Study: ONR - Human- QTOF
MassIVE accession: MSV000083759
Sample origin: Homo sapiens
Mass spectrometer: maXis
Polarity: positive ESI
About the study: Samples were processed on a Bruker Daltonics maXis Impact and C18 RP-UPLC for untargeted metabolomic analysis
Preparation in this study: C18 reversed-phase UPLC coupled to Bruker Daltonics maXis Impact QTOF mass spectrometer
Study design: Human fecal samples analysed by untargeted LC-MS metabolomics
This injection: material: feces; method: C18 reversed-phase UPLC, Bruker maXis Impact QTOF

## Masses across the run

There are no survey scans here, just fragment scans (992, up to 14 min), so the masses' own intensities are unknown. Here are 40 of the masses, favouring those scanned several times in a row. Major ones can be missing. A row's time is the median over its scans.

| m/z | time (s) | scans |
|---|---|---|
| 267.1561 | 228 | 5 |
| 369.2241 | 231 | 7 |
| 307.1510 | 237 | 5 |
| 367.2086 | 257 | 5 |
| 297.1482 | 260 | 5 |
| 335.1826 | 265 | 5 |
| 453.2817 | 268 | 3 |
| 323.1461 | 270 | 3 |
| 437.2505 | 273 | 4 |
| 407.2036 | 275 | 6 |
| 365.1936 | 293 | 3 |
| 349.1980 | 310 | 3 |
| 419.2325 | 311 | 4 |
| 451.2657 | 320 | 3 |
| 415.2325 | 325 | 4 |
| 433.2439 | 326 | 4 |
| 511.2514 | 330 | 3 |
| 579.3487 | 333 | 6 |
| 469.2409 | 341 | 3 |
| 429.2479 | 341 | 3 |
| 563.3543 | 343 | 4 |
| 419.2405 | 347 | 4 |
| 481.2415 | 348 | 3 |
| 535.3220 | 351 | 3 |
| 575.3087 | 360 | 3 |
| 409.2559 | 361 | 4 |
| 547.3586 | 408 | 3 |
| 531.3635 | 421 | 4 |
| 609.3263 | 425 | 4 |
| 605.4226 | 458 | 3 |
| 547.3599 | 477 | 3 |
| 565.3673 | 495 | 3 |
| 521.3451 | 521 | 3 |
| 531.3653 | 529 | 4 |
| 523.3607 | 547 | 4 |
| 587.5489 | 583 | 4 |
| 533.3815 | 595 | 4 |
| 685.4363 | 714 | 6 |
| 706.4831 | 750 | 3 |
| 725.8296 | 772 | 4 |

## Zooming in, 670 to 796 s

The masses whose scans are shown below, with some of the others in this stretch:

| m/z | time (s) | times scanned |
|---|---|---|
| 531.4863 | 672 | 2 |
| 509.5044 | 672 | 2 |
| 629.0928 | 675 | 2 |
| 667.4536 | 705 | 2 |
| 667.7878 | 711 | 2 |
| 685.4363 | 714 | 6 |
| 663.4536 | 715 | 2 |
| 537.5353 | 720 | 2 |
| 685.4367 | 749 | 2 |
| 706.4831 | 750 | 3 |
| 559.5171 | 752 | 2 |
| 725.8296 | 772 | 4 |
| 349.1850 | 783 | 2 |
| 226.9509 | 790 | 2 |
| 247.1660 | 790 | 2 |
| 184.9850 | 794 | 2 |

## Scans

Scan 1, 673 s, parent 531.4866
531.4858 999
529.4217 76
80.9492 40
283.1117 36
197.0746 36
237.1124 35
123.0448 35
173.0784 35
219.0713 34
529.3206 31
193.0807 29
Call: Ion formula C32H64N2NaO2+; adduct and structure open. This ion alone may not settle the call.

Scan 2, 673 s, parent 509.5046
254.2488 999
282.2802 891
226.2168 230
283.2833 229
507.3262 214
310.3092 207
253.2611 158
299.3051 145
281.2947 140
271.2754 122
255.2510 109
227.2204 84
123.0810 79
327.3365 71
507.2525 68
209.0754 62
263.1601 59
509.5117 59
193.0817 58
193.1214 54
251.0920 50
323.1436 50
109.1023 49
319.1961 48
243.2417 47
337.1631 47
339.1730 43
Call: Likely formula C32H64N2O2 ([M+H]+, ion C32H65N2O2+). Class: Fatty Acyls.
Ranked candidates for C32H64N2O2 [M+H]+: N-[2-(tetradecanoylamino)ethyl]hexadecanamide, CCCCCCCCCCCCCCCC(=O)NCCNC(=O)CCCCCCCCCCCCC: 50%; something else: 50%
Peak formulas, by exact mass: 327.3365 C20H43N2O+ (C12H22O lost); 310.3092 C20H40NO+ (C12H25NO lost); 299.3051 C18H39N2O+; 281.2947 C18H37N2+; 271.2754 C16H35N2O+; 254.2488 C16H32NO+; 226.2168 C14H28NO+; 193.1214 C12H17O2+; 123.0810 C8H11O+

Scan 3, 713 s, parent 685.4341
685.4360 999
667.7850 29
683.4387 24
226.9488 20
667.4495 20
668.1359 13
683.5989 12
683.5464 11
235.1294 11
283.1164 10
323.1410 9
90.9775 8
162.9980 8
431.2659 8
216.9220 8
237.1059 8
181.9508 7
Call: Ion formula C42H63NaO4P+; adduct and structure open. This ion alone may not settle the call.

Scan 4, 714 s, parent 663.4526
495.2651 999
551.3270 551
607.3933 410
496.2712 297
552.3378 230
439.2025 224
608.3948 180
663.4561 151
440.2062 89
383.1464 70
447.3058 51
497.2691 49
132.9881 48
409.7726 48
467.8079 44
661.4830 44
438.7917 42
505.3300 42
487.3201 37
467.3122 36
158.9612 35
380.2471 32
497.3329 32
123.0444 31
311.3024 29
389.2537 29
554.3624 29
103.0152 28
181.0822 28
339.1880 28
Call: C42H63O4P, seen as [M+H]+. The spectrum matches Tris(2,4-di-tert-butylphenyl)phosphate, CC(C)(C)c1ccc(OP(=O)(Oc2ccc(C(C)(C)C)cc2C(C)(C)C)Oc2ccc(C(C)(C)C)cc2C(C)(C)C)c(C(C)(C)C)c1 (MSI level 2). Class: Organic acids and derivatives > Organic phosphoric acids and derivatives.
Peak formulas, by exact mass: 663.4561 C42H64O4P+ (precursor); 607.3933 C38H56O4P+ (C4H8 lost); 552.3378 C34H49O4P+•; 551.3270 C34H48O4P+ (C8H16 lost); 495.2651 C30H40O4P+ (C12H24 lost); 439.2025 C26H32O4P+

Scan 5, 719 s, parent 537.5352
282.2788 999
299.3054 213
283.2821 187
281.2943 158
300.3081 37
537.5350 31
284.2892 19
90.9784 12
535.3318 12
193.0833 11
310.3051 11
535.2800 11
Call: Tentatively N-[2-(hexadecanoylamino)ethyl]hexadecanamide, CCCCCCCCCCCCCCCC(=O)NCCNC(=O)CCCCCCCCCCCCCCC or a related isomer (C34H68N2O2, [M+H]+). Class: Fatty Acyls.
Peak formulas, by exact mass: 537.5350 C34H69N2O2+ (precursor); 299.3054 C18H39N2O+; 282.2788 C18H36NO+; 281.2943 C18H37N2+

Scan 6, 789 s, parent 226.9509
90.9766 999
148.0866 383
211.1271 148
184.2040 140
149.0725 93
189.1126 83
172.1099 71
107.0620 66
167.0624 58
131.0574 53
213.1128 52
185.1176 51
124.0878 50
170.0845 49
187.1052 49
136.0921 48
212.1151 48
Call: Likely salt cluster ion. This scan alone may not settle the call.

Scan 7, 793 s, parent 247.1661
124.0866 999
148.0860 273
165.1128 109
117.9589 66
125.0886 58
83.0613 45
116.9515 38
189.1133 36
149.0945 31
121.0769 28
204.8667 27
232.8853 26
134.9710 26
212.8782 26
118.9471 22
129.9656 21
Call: Tentative composition C12H19N6+. This spectrum alone may not be enough to confirm it.
Peak formulas, by exact mass: 165.1128 C8H13N4+ (C4H6N2 lost); 148.0860 C8H10N3+ (C4H9N3 lost); 124.0866 C6H10N3+ (C6H9N3 lost); 83.0613 C4H7N2+ (C8H12N4 lost)

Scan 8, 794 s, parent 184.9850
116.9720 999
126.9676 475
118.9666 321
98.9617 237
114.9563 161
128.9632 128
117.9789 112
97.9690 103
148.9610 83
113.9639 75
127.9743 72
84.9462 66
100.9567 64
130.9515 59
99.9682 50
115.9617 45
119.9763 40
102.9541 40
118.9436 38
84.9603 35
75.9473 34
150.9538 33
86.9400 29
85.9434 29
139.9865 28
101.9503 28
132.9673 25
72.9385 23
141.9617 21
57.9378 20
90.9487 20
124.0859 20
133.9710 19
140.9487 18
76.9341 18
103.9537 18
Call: Likely inorganic or metal-containing ion.

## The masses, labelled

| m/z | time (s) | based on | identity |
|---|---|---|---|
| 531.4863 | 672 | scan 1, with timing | probably [M+Na]+ of the molecule that gives 509.5044 (C32H64N2O2) |
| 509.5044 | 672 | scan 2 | probably C32H64N2O2 [M+H]+ |
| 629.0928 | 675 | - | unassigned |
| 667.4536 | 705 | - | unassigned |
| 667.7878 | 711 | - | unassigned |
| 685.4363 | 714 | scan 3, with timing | probably [M+Na]+ of the molecule that gives 663.4536 (putatively Tris(2,4-di-tert-butylphenyl)phosphate), usually a lab contaminant |
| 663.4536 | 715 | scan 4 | putatively Tris(2,4-di-tert-butylphenyl)phosphate, C42H63O4P [M+H]+, usually a lab contaminant |
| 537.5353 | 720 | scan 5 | tentatively N-[2-(hexadecanoylamino)ethyl]hexadecanamide or an isomer, C34H68N2O2 [M+H]+, usually a lab contaminant |
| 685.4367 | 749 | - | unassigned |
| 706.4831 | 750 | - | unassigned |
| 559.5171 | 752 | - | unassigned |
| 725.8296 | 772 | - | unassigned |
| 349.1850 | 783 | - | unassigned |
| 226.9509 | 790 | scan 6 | probably a salt cluster ion |
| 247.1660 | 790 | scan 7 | tentatively C12H19N6+ |
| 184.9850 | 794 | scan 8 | probably an inorganic or metal-containing ion |

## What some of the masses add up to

- At 672 s, 2 masses probably come from one molecule, C32H64N2O2: 509.5044 [M+H]+ and 531.4863 [M+Na]+.
- At 715 s, 2 masses probably come from one molecule, putatively Tris(2,4-di-tert-butylphenyl)phosphate (C42H63O4P), usually a lab contaminant: 663.4536 [M+H]+ and 685.4363 [M+Na]+.